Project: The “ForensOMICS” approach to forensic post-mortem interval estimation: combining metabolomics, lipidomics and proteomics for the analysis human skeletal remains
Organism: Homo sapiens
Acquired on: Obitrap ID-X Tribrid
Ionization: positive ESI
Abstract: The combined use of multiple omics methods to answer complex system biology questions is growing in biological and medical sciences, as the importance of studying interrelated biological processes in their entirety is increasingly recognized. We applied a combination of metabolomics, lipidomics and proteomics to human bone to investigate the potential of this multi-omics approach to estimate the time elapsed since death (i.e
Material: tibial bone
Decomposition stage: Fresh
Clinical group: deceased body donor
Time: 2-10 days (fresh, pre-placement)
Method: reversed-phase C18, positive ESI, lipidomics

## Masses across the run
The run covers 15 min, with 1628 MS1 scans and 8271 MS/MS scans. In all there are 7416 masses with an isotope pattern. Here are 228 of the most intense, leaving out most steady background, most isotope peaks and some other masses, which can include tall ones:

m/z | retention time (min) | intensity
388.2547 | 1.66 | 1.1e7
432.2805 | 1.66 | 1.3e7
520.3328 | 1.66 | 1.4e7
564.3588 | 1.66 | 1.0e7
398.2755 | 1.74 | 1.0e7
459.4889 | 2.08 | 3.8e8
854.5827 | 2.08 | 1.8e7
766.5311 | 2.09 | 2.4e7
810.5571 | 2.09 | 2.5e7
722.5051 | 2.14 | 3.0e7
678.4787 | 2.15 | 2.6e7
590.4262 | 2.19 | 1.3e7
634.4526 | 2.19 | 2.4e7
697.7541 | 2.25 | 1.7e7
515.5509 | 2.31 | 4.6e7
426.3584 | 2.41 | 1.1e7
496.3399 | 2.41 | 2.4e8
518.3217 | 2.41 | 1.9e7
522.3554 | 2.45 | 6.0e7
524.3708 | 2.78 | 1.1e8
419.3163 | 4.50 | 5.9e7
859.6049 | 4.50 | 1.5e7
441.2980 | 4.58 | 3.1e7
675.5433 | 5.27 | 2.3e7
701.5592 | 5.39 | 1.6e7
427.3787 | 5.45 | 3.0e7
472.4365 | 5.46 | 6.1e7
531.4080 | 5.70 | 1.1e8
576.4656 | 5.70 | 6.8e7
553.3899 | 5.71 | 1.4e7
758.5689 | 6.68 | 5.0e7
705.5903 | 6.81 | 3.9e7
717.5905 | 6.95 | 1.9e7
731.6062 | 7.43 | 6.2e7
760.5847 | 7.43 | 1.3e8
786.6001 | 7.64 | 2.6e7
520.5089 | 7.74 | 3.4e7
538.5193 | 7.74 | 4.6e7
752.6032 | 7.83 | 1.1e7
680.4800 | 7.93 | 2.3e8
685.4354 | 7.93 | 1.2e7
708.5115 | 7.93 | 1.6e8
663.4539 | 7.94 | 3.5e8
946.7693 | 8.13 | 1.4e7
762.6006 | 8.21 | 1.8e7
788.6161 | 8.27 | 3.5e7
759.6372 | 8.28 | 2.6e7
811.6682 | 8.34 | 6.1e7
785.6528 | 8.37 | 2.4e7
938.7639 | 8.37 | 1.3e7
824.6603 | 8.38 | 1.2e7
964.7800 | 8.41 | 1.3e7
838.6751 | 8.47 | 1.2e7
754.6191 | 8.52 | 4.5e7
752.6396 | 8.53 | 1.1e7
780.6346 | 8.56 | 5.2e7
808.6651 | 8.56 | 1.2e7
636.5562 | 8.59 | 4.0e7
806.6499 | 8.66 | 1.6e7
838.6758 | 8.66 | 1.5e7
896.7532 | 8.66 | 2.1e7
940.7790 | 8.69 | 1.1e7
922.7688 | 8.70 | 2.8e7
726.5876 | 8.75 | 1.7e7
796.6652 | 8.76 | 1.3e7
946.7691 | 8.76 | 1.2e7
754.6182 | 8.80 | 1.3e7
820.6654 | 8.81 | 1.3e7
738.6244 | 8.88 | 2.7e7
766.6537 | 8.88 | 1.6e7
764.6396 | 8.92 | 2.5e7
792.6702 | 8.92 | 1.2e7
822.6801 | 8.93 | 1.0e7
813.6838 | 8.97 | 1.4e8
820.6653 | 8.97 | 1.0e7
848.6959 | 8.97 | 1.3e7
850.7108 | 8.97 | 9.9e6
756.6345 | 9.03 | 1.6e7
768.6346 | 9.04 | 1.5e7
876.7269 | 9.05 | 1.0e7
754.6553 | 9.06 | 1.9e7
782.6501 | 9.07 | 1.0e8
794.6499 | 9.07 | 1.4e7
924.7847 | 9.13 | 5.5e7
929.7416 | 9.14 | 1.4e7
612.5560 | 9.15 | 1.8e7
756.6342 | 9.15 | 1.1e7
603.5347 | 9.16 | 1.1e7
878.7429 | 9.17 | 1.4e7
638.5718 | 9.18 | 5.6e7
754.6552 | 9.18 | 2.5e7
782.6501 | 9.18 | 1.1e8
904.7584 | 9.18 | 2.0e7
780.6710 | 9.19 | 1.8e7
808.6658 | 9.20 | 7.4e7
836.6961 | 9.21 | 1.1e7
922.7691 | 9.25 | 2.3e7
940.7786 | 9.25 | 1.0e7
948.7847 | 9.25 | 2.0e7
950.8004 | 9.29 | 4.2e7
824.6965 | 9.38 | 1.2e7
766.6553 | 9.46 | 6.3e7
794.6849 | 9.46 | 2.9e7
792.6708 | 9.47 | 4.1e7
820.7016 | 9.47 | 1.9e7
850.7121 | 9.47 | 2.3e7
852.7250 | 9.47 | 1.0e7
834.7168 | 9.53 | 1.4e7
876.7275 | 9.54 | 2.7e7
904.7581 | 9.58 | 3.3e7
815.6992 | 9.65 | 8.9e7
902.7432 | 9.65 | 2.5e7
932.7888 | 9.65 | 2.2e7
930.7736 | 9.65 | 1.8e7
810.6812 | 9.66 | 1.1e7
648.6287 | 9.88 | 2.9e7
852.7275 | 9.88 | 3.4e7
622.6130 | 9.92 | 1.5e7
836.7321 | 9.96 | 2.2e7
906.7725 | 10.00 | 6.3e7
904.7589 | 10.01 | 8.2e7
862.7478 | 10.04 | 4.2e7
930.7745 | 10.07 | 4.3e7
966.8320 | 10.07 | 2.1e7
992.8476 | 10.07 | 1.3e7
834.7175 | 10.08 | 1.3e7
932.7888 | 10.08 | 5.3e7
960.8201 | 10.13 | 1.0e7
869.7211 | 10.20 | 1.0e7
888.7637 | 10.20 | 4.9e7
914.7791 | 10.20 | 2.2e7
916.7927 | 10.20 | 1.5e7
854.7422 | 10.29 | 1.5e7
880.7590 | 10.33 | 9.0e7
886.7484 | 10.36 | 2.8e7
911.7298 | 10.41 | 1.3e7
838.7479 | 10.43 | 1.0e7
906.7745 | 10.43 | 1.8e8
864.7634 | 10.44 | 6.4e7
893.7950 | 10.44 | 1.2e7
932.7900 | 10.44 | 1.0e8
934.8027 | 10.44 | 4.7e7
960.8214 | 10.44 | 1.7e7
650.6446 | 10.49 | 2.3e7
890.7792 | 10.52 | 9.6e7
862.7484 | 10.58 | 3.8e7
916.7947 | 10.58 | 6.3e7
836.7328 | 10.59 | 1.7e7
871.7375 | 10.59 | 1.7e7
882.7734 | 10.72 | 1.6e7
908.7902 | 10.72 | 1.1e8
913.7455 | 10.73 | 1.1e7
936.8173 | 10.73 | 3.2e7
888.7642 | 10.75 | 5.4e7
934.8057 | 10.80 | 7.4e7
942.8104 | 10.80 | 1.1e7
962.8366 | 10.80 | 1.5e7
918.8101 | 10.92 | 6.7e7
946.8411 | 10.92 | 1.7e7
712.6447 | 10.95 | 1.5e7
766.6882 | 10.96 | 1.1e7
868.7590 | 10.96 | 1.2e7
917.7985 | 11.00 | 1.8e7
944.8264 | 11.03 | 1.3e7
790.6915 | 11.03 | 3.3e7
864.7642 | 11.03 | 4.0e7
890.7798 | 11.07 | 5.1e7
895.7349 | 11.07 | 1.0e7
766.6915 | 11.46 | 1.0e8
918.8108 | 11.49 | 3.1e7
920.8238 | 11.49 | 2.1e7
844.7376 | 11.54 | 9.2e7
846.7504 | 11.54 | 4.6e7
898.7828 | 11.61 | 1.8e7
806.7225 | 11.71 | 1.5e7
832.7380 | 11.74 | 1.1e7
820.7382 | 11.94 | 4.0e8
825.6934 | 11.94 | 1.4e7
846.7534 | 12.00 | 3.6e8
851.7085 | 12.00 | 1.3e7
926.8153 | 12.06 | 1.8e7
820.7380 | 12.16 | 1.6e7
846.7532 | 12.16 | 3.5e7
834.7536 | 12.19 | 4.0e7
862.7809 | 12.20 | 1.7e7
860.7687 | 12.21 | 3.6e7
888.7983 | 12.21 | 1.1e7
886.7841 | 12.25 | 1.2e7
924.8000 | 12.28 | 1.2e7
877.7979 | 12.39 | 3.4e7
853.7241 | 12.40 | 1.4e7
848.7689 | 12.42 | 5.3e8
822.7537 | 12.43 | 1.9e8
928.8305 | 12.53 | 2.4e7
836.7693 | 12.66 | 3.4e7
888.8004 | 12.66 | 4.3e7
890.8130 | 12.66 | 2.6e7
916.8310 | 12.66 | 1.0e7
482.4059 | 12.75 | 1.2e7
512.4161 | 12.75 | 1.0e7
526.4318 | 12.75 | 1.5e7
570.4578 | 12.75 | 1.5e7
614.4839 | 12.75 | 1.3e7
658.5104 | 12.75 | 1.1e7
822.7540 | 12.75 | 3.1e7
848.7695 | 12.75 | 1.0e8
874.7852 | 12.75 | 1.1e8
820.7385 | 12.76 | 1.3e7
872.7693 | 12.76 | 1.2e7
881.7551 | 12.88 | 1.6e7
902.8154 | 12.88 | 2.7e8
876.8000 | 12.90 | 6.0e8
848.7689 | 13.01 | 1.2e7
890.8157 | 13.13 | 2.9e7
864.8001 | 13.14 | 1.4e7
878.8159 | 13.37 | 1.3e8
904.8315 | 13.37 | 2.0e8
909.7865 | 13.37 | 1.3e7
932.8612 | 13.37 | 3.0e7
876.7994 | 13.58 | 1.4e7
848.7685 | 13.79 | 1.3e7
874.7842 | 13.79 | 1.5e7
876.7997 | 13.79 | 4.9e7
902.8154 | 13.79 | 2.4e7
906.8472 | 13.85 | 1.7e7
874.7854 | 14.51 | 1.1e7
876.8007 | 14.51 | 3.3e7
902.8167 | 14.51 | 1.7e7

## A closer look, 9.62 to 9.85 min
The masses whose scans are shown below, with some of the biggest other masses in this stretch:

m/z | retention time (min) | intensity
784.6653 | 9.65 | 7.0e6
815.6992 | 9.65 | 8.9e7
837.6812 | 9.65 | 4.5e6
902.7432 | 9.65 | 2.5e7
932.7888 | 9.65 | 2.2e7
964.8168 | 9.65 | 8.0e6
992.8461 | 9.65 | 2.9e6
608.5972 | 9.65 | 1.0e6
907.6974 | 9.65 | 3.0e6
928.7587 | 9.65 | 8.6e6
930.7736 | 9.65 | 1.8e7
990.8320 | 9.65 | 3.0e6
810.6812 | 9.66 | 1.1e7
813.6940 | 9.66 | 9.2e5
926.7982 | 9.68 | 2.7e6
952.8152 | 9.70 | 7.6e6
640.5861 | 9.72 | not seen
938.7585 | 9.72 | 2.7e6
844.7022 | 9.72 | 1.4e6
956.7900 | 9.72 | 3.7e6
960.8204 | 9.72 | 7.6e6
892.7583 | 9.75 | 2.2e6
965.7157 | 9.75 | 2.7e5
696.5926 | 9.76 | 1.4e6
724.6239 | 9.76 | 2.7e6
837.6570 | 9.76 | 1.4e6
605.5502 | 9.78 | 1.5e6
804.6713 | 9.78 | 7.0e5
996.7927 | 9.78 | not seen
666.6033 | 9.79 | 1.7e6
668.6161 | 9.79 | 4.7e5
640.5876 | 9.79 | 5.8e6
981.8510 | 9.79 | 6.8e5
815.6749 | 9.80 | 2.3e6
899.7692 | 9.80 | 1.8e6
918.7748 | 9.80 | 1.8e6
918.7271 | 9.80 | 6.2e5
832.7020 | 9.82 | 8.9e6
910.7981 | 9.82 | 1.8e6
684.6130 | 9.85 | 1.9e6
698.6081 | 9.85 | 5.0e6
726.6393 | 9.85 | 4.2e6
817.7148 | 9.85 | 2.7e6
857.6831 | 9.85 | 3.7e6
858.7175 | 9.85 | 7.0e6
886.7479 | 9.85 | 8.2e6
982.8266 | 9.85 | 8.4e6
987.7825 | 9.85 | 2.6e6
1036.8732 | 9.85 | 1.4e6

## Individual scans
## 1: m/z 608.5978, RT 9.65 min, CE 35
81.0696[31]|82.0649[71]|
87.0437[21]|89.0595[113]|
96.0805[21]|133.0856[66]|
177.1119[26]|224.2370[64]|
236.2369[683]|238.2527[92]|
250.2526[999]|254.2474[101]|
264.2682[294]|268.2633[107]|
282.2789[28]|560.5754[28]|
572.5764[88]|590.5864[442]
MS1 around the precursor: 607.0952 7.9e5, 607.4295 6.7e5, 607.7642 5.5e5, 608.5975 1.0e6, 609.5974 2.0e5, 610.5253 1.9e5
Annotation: C39H78NO3+; most likely C39H77NO3 as [M+H]+. No structure assigned. (p = 0.92). Likely class: Sphingolipids.
Assigned peaks:
- 82.0649 C5H8N+
- 224.2370 C15H30N+
- 236.2369 C16H30N+
- 238.2527 C16H32N+
- 250.2526 C17H32N+
- 254.2474 C16H32NO+
- 264.2682 C18H34N+
- 268.2633 C17H34NO+
- 572.5764 C39H74NO+ loss of 2 H2O
- 590.5864 C39H76NO2+ loss of H2O

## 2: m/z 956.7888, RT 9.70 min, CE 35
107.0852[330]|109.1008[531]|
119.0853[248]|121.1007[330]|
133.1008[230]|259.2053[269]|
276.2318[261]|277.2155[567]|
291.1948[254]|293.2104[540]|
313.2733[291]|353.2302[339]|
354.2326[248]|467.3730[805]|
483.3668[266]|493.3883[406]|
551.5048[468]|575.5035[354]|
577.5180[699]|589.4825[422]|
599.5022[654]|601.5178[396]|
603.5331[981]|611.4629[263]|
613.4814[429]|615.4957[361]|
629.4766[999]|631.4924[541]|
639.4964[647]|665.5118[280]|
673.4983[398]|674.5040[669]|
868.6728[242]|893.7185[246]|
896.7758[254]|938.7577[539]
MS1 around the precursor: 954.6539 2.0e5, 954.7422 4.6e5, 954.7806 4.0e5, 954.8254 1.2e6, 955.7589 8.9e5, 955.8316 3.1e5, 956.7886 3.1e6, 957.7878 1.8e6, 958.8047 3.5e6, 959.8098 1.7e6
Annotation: Tentative composition C59H106NO8+. A better scan would help confirm this. (p = 0.90).
Assigned peaks:
- 107.0852 C8H11+
- 109.1008 C8H13+
- 119.0853 C9H11+
- 121.1007 C9H13+
- 259.2053 C18H27O+
- 276.2318 C18H30NO+
- 277.2155 C18H29O2+
- 291.1948 C18H27O3+
- 293.2104 C18H29O3+
- 313.2733 C19H37O3+
- 353.2302 C20H33O5+
- 354.2326 C27H30+•
- 467.3730 C28H51O5+
- 483.3668 C28H51O6+
- 493.3883 C30H53O5+
- 551.5048 C38H65NO+•
- 575.5035 C37H67O4+
- 577.5180 C37H69O4+
- 589.4825 C37H65O5+
- 599.5022 C39H67O4+
- 601.5178 C39H69O4+
- 603.5331 C39H71O4+
- 613.4814 C39H65O5+
- 615.4957 C39H67O5+
- 629.4766 C39H65O6+
- 631.4924 C39H67O6+
- 639.4964 C41H67O5+
- 893.7185 C57H97O7+
- 938.7577 C59H102O8+•

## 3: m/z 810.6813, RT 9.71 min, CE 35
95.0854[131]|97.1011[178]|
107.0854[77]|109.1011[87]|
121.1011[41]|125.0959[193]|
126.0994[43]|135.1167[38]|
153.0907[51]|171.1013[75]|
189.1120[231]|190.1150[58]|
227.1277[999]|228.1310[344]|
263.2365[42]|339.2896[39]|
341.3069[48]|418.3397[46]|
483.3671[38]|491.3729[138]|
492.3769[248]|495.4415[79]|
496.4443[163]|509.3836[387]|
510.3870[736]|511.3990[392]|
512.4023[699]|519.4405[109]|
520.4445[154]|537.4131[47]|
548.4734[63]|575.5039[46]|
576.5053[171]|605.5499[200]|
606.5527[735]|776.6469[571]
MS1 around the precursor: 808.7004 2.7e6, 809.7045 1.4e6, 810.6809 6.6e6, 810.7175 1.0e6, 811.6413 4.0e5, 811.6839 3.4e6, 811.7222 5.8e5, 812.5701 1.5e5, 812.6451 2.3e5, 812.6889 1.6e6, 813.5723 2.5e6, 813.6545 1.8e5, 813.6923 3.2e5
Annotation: C48H92NO8+; most likely C48H88O8 as [M+NH4]+. No structure assigned.

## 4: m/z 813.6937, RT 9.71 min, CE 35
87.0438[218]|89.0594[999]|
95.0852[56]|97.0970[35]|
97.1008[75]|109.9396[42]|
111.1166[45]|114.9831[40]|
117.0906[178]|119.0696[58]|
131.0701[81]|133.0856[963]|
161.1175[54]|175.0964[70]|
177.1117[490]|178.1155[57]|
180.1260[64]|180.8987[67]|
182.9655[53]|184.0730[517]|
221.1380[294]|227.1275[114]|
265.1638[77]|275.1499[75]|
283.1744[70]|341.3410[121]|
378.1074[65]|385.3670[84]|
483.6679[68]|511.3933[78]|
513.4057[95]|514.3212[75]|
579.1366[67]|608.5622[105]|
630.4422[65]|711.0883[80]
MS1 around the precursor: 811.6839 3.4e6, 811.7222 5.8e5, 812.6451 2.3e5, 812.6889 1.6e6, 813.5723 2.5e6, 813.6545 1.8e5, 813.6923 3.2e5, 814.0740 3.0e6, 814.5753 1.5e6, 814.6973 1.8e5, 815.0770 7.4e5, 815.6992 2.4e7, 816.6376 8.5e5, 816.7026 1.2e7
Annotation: Fragments with one fitting formula: 161.1175 C8H17O3+, 131.0701 C6H11O3+, 119.0696 C5H11O3+, 117.0906 C6H13O2+, 97.1008 C7H13+, 95.0852 C7H11+, 89.0594 C4H9O2+, 87.0438 C4H7O2+. No confident formula. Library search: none. The spectrum may be mixed.

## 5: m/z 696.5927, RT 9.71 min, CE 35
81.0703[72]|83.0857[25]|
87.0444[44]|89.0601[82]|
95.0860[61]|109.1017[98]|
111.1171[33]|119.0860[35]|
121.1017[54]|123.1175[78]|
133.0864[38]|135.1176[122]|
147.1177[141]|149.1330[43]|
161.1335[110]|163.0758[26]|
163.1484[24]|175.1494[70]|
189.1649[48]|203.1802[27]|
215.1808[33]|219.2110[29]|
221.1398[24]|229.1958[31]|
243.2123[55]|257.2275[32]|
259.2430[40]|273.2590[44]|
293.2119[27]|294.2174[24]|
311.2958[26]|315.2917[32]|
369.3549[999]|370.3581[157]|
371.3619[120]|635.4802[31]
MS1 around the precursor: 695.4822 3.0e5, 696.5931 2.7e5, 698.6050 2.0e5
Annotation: Tentative composition C45H78NO4+. A better scan would help confirm this.

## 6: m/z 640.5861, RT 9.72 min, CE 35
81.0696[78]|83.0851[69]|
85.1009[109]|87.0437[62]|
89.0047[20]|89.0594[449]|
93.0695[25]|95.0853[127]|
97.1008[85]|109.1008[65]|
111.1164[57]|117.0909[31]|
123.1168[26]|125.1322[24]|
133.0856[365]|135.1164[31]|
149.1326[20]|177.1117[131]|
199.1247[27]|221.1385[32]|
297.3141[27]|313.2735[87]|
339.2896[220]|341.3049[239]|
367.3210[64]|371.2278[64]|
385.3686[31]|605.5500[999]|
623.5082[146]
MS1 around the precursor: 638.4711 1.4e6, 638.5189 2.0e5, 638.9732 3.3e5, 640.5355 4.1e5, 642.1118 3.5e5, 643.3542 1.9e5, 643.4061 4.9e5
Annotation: Lipid: DG 36:1 (C39H74O5, [M+NH4]+).
Assigned peaks:
- 81.0696 C6H9+
- 83.0851 C6H11+
- 85.1009 C6H13+
- 87.0437 C4H7O2+
- 95.0853 C7H11+
- 97.1008 C7H13+
- 109.1008 C8H13+
- 111.1164 C8H15+
- 313.2735 C19H37O3+
- 339.2896 C21H39O3+
- 341.3049 C21H41O3+
- 367.3210 C23H43O3+
- 605.5500 C39H73O4+ loss of H2O + NH3

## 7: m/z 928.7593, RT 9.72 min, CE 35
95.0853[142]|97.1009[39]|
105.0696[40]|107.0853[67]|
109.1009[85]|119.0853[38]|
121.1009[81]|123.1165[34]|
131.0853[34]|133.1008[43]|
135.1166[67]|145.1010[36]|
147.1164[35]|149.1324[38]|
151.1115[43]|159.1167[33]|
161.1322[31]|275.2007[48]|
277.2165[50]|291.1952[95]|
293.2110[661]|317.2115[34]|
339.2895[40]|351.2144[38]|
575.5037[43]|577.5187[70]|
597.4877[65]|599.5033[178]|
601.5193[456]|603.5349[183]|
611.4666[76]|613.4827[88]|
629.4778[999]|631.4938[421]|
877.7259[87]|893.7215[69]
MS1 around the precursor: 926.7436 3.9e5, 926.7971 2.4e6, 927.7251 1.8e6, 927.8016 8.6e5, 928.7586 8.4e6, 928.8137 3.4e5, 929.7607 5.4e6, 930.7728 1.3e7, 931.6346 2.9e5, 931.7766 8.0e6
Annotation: Tentative composition C57H102NO8+.
Assigned peaks:
- 95.0853 C7H11+
- 107.0853 C8H11+
- 109.1009 C8H13+
- 121.1009 C9H13+
- 135.1166 C10H15+
- 151.1115 C10H15O+
- 275.2007 C18H27O2+
- 277.2165 C18H29O2+
- 291.1952 C18H27O3+
- 293.2110 C18H29O3+
- 339.2895 C21H39O3+
- 575.5037 C37H67O4+
- 577.5187 C37H69O4+
- 597.4877 C39H65O4+
- 599.5033 C39H67O4+
- 601.5193 C39H69O4+
- 603.5349 C39H71O4+
- 611.4666 C39H63O5+
- 613.4827 C39H65O5+
- 629.4778 C39H65O6+
- 631.4938 C39H67O6+
- 893.7215 C57H97O7+ loss of H2O + NH3

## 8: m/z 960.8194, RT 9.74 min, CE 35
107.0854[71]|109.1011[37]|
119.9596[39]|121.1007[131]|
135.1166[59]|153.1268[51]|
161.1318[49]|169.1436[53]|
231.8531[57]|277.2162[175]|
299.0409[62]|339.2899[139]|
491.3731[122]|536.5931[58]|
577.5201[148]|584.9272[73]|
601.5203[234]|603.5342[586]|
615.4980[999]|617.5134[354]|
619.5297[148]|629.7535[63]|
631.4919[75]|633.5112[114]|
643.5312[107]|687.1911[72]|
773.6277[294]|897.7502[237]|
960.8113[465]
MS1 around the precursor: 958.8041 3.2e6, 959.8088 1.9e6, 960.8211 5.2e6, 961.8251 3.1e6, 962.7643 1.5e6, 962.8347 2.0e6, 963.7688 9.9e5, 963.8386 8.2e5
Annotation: Tentative composition C59H110NO8+.
Assigned peaks:
- 107.0854 C8H11+
- 121.1007 C9H13+
- 135.1166 C10H15+
- 153.1268 C10H17O+
- 161.1318 C12H17+
- 277.2162 C18H29O2+
- 339.2899 C21H39O3+
- 491.3731 C30H51O5+
- 577.5201 C37H69O4+
- 601.5203 C39H69O4+
- 603.5342 C39H71O4+
- 615.4980 C39H67O5+
- 617.5134 C39H69O5+
- 619.5297 C39H71O5+
- 631.4919 C39H67O6+
- 773.6277 C48H85O7+
- 897.7502 C57H101O7+
- 960.8113 C59H110NO8+ (precursor)

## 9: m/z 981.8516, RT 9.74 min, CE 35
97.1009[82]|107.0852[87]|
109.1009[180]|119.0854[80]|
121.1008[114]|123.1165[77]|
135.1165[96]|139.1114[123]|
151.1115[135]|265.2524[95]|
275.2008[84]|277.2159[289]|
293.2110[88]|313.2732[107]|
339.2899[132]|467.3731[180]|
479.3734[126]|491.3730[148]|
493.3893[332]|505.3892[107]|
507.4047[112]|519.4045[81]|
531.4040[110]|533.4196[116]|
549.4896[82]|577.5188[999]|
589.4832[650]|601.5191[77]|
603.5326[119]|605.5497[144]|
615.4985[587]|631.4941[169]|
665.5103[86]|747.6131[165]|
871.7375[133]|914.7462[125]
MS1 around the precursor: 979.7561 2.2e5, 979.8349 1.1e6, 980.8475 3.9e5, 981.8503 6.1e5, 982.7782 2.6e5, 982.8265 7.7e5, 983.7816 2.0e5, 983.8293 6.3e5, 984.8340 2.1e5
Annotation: Fragments with one fitting formula: 151.1115 C10H15O+, 139.1114 C9H15O+, 135.1165 C10H15+, 123.1165 C9H15+, 121.1008 C9H13+, 119.0854 C9H11+, 109.1009 C8H13+, 107.0852 C8H11+, 97.1009 C7H13+. No confident formula. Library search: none.

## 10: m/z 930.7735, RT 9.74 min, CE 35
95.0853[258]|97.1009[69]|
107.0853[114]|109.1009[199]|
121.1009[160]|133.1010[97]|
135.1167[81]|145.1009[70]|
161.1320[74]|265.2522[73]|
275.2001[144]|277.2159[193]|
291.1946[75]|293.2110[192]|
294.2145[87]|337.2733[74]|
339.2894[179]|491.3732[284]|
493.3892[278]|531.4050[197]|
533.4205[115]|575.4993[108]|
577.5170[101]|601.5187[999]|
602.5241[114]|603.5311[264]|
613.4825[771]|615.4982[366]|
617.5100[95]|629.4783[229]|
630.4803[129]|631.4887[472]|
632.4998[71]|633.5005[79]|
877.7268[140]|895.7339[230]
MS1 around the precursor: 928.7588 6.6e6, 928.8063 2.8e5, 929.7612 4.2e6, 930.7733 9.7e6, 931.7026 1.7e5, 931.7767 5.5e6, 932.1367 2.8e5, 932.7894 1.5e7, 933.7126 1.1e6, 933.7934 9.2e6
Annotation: Tentative composition C57H104NO8+.
Assigned peaks:
- 95.0853 C7H11+
- 97.1009 C7H13+
- 107.0853 C8H11+
- 109.1009 C8H13+
- 121.1009 C9H13+
- 135.1167 C10H15+
- 145.1009 C11H13+
- 161.1320 C12H17+
- 265.2522 C18H33O+
- 275.2001 C18H27O2+
- 277.2159 C18H29O2+
- 291.1946 C18H27O3+
- 293.2110 C18H29O3+
- 337.2733 C21H37O3+
- 339.2894 C21H39O3+
- 491.3732 C30H51O5+
- 493.3892 C30H53O5+
- 531.4050 C33H55O5+
- 533.4205 C33H57O5+
- 577.5170 C37H69O4+
- 601.5187 C39H69O4+
- 603.5311 C39H71O4+
- 613.4825 C39H65O5+
- 615.4982 C39H67O5+
- 617.5100 C39H69O5+
- 629.4783 C39H65O6+
- 877.7268 C57H97O6+ loss of 2 H2O + NH3
- 895.7339 C57H99O7+ loss of H2O + NH3

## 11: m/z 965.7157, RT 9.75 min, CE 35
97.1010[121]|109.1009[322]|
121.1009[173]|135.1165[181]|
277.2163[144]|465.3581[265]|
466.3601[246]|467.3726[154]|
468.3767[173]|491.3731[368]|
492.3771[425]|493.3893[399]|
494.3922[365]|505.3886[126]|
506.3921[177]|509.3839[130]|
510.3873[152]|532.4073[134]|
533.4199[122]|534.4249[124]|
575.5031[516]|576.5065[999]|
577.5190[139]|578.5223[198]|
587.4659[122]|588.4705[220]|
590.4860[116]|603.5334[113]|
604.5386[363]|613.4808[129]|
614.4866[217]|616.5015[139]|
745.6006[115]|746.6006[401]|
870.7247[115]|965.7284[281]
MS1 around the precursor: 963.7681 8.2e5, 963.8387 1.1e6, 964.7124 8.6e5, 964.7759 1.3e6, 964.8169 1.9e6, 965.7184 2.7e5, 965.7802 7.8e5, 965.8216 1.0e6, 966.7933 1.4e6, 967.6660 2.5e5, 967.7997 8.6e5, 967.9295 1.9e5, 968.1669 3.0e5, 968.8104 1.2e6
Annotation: Fragments with one fitting formula: 135.1165 C10H15+, 121.1009 C9H13+, 109.1009 C8H13+, 97.1010 C7H13+. No confident formula. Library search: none. The spectrum may be mixed.

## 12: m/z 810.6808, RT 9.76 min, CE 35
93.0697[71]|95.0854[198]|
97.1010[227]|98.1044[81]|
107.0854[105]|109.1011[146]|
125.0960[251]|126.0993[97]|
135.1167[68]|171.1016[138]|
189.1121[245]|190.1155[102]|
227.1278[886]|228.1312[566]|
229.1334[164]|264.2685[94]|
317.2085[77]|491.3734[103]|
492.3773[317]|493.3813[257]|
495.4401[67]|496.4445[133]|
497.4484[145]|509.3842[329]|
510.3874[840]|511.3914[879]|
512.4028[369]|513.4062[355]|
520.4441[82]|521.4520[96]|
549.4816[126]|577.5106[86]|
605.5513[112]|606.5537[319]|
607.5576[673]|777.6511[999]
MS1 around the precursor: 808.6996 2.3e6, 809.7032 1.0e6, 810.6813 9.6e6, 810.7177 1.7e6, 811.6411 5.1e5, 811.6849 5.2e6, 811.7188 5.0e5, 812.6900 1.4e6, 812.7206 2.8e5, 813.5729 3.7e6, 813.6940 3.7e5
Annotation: Tentative composition C48H92NO8+.

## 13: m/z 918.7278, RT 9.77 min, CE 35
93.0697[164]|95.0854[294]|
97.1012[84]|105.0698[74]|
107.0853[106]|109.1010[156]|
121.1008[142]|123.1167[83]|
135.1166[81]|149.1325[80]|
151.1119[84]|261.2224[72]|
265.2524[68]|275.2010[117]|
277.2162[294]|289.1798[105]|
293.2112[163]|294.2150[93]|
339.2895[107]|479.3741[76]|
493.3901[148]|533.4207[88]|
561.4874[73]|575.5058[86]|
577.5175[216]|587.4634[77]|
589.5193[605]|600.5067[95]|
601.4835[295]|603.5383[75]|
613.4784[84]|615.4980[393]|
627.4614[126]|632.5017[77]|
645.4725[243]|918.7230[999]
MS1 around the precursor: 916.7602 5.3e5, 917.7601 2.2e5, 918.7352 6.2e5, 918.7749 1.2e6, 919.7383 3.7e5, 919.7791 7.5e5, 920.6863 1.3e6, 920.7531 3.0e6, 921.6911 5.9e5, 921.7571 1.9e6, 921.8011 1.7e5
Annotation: Fragments with one fitting formula: 151.1119 C10H15O+, 149.1325 C11H17+, 135.1166 C10H15+, 123.1167 C9H15+, 121.1008 C9H13+, 109.1010 C8H13+, 107.0853 C8H11+, 105.0698 C8H9+, 97.1012 C7H13+, 95.0854 C7H11+, 93.0697 C7H9+. No confident formula. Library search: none. The spectrum may be mixed.

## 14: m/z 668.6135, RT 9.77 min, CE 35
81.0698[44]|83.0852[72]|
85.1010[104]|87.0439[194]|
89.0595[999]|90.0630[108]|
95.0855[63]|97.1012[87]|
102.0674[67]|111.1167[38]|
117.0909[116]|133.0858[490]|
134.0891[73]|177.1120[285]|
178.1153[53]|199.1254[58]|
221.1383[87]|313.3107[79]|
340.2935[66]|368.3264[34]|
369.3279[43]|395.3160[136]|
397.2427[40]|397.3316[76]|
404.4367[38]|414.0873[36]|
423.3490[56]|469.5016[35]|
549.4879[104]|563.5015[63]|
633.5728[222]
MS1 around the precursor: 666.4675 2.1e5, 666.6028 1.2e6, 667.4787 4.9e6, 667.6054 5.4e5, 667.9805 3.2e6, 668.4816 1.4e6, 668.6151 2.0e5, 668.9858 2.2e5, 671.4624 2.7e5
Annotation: Fragments with one fitting formula: 117.0909 C6H13O2+, 97.1012 C7H13+, 95.0855 C7H11+, 89.0595 C4H9O2+, 87.0439 C4H7O2+, 85.1010 C6H13+, 83.0852 C6H11+. No confident formula. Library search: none. The spectrum may be mixed.

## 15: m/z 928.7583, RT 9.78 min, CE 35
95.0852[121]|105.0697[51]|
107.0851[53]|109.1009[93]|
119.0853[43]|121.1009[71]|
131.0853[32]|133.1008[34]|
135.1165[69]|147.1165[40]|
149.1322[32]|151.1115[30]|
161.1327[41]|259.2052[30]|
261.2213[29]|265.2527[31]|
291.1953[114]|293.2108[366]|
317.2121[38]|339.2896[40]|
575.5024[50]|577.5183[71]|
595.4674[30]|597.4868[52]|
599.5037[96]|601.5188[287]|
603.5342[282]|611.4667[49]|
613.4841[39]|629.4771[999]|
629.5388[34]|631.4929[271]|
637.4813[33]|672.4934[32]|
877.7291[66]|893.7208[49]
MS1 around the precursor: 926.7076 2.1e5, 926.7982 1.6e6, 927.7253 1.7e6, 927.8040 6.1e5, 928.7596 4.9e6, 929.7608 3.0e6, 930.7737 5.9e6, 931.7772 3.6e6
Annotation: Tentative composition C57H102NO8+.
Assigned peaks:
- 95.0852 C7H11+
- 105.0697 C8H9+
- 107.0851 C8H11+
- 109.1009 C8H13+
- 119.0853 C9H11+
- 121.1009 C9H13+
- 135.1165 C10H15+
- 161.1327 C12H17+
- 291.1953 C18H27O3+
- 293.2108 C18H29O3+
- 575.5024 C37H67O4+
- 577.5183 C37H69O4+
- 597.4868 C39H65O4+
- 599.5037 C39H67O4+
- 601.5188 C39H69O4+
- 603.5342 C39H71O4+
- 611.4667 C39H63O5+
- 629.4771 C39H65O6+
- 631.4929 C39H67O6+
- 893.7208 C57H97O7+ loss of H2O + NH3

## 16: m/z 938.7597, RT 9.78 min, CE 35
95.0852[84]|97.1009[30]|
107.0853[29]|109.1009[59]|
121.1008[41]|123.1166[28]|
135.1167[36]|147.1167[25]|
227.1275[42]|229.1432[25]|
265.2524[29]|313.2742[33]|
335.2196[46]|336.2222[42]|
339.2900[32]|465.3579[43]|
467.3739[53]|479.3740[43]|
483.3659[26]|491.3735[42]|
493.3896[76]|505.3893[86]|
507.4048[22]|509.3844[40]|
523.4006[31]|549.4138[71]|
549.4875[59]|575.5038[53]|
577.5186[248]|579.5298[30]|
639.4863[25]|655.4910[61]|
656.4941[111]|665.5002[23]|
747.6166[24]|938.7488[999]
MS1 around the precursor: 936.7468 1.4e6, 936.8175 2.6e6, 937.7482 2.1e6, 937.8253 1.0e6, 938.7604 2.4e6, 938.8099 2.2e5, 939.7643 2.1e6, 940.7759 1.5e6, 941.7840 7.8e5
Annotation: Fragments with one fitting formula: 147.1167 C11H15+, 135.1167 C10H15+, 123.1166 C9H15+, 121.1008 C9H13+, 109.1009 C8H13+, 107.0853 C8H11+, 97.1009 C7H13+, 95.0852 C7H11+. No confident formula. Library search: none.

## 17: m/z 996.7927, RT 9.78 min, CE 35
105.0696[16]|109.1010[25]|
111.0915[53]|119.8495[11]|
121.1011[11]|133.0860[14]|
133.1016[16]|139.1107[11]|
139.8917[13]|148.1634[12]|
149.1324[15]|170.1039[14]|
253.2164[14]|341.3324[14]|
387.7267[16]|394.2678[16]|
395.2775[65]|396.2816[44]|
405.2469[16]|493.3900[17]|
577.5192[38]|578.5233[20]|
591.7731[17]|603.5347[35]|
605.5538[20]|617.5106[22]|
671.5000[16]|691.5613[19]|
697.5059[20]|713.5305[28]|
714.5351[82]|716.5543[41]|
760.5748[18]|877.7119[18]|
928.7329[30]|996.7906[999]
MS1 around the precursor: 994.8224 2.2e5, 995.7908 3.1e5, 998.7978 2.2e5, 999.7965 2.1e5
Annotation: Fragments with one fitting formula: 149.1324 C11H17+, 121.1011 C9H13+, 111.0915 C6H11N2+, 109.1010 C8H13+, 105.0696 C8H9+. No confident formula. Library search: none.

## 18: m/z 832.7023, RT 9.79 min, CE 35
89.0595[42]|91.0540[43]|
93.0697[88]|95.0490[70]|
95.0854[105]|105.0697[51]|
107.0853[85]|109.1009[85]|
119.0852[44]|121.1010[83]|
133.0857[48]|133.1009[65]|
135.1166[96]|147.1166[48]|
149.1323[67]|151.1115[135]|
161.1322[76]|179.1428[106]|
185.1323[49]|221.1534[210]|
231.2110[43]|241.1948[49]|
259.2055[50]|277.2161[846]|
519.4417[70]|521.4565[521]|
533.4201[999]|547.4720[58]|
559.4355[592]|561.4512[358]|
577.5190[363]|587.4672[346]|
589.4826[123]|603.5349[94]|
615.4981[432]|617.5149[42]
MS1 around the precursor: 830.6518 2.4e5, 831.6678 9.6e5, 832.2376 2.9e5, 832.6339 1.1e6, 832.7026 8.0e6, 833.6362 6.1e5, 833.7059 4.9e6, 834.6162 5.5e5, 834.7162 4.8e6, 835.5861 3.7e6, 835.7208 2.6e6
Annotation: Tentative composition C51H94NO7+. (p = 0.69). Likely class: Glycerolipids.
Assigned peaks:
- 91.0540 C7H7+
- 93.0697 C7H9+
- 95.0490 C6H7O+
- 95.0854 C7H11+
- 105.0697 C8H9+
- 107.0853 C8H11+
- 109.1009 C8H13+
- 119.0852 C9H11+
- 121.1010 C9H13+
- 135.1166 C10H15+
- 147.1166 C11H15+
- 149.1323 C11H17+
- 151.1115 C10H15O+
- 161.1322 C12H17+
- 179.1428 C12H19O+
- 185.1323 C14H17+
- 221.1534 C14H21O2+
- 231.2110 C17H27+
- 241.1948 C18H25+
- 259.2055 C18H27O+
- 277.2161 C18H29O2+
- 519.4417 C33H59O4+
- 521.4565 C33H61O4+
- 533.4201 C33H57O5+
- 547.4720 C35H63O4+
- 559.4355 C35H59O5+
- 561.4512 C35H61O5+
- 577.5190 C37H69O4+
- 587.4672 C37H63O5+
- 589.4826 C37H65O5+
- 603.5349 C39H71O4+
- 615.4981 C39H67O5+
- 617.5149 C39H69O5+

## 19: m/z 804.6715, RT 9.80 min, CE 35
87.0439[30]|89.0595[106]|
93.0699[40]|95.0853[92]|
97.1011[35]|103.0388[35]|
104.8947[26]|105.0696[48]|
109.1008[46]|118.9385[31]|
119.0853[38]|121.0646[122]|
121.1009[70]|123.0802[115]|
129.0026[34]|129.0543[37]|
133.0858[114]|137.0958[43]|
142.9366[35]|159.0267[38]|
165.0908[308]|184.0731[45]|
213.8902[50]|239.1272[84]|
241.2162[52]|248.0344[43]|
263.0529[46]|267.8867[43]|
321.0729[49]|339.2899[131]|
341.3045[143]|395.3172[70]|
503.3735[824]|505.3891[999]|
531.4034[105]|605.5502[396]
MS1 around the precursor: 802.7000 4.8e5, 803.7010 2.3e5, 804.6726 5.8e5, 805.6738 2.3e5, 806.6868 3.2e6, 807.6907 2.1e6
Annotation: Tentative composition C49H90NO7+.
Assigned peaks:
- 93.0699 C7H9+
- 95.0853 C7H11+
- 105.0696 C8H9+
- 109.1008 C8H13+
- 121.0646 C8H9O+
- 121.1009 C9H13+
- 123.0802 C8H11O+
- 137.0958 C9H13O+
- 165.0908 C10H13O2+
- 239.1272 C13H19O4+
- 241.2162 C15H29O2+
- 339.2899 C21H39O3+
- 341.3045 C21H41O3+
- 503.3735 C31H51O5+
- 505.3891 C31H53O5+
- 531.4034 C33H55O5+
- 605.5502 C39H73O4+

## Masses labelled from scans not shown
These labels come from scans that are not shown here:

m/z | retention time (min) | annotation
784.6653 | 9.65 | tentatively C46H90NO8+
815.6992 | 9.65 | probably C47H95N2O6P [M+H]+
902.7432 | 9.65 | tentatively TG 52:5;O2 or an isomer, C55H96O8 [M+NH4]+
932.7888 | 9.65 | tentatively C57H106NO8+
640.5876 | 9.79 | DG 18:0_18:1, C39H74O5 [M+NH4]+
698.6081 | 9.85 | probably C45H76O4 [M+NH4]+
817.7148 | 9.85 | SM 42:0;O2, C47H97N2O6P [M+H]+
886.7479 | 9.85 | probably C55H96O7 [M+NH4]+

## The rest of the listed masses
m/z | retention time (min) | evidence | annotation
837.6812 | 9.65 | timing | probably [M+Na]+ of the molecule that gives 815.6992 (C47H95N2O6P)
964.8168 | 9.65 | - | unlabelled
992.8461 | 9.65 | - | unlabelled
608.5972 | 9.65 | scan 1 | probably C39H77NO3 [M+H]+
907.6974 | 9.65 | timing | probably [M+Na]+ of the molecule that gives 902.7432 (tentatively TG 52:5;O2 or an isomer)
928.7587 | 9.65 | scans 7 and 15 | tentatively C57H102NO8+
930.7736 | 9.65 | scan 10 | tentatively C57H104NO8+
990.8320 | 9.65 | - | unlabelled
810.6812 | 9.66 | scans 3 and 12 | probably C48H88O8 [M+NH4]+
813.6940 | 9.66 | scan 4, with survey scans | probably an isotope peak of 810.6812
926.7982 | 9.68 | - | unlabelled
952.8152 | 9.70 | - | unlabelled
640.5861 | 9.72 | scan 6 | DG 36:1, C39H74O5 [M+NH4]+ (not in the survey scan, so doubtful)
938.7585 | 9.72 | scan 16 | unlabelled
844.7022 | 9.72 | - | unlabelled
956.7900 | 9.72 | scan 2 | tentatively C59H106NO8+
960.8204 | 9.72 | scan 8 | tentatively C59H110NO8+
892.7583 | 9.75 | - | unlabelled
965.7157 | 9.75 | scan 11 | unlabelled
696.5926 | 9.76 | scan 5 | tentatively C45H78NO4+
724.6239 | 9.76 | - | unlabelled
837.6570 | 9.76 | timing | probably [M+Na]+ of the molecule that gives 832.7020 (tentatively C51H90O7)
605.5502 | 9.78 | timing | probably [M+H-H2O]+ of the molecule that gives 640.5876 (DG 18:0_18:1)
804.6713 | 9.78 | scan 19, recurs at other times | tentatively C49H90NO7+ (perhaps background, or a peak's tail)
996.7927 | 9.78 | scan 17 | unlabelled
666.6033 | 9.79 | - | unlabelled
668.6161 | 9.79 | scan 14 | unlabelled
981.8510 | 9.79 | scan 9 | unlabelled
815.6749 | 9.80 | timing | probably [M+H]+ of the molecule that gives 832.7020 (tentatively C51H90O7)
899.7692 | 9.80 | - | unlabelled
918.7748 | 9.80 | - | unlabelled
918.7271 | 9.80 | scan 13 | unlabelled
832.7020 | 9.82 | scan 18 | tentatively C51H94NO7+, which with 815.6749 and 837.6570 fits [M+NH4]+ of C51H90O7
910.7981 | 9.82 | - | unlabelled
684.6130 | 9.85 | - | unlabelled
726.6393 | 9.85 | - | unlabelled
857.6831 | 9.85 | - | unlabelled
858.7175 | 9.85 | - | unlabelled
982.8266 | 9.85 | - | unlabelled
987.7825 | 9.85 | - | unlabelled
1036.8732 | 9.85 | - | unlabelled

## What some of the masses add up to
- At 9.65 min, 2 masses probably come from one molecule, tentatively TG 52:5;O2 or an isomer (C55H96O8): 902.7432 [M+NH4]+ and 907.6974 [M+Na]+.
- At 9.65 min, 2 masses probably come from one molecule, C47H95N2O6P: 815.6992 [M+H]+ and 837.6812 [M+Na]+.
- At 9.79 min, 2 masses probably come from one molecule, DG 18:0_18:1 (C39H74O5): 640.5876 [M+NH4]+ and 605.5502 [M+H-H2O]+.
- At 9.82 min, 3 masses probably come from one molecule, C51H90O7: 832.7020 [M+NH4]+, 815.6749 [M+H]+ and 837.6570 [M+Na]+.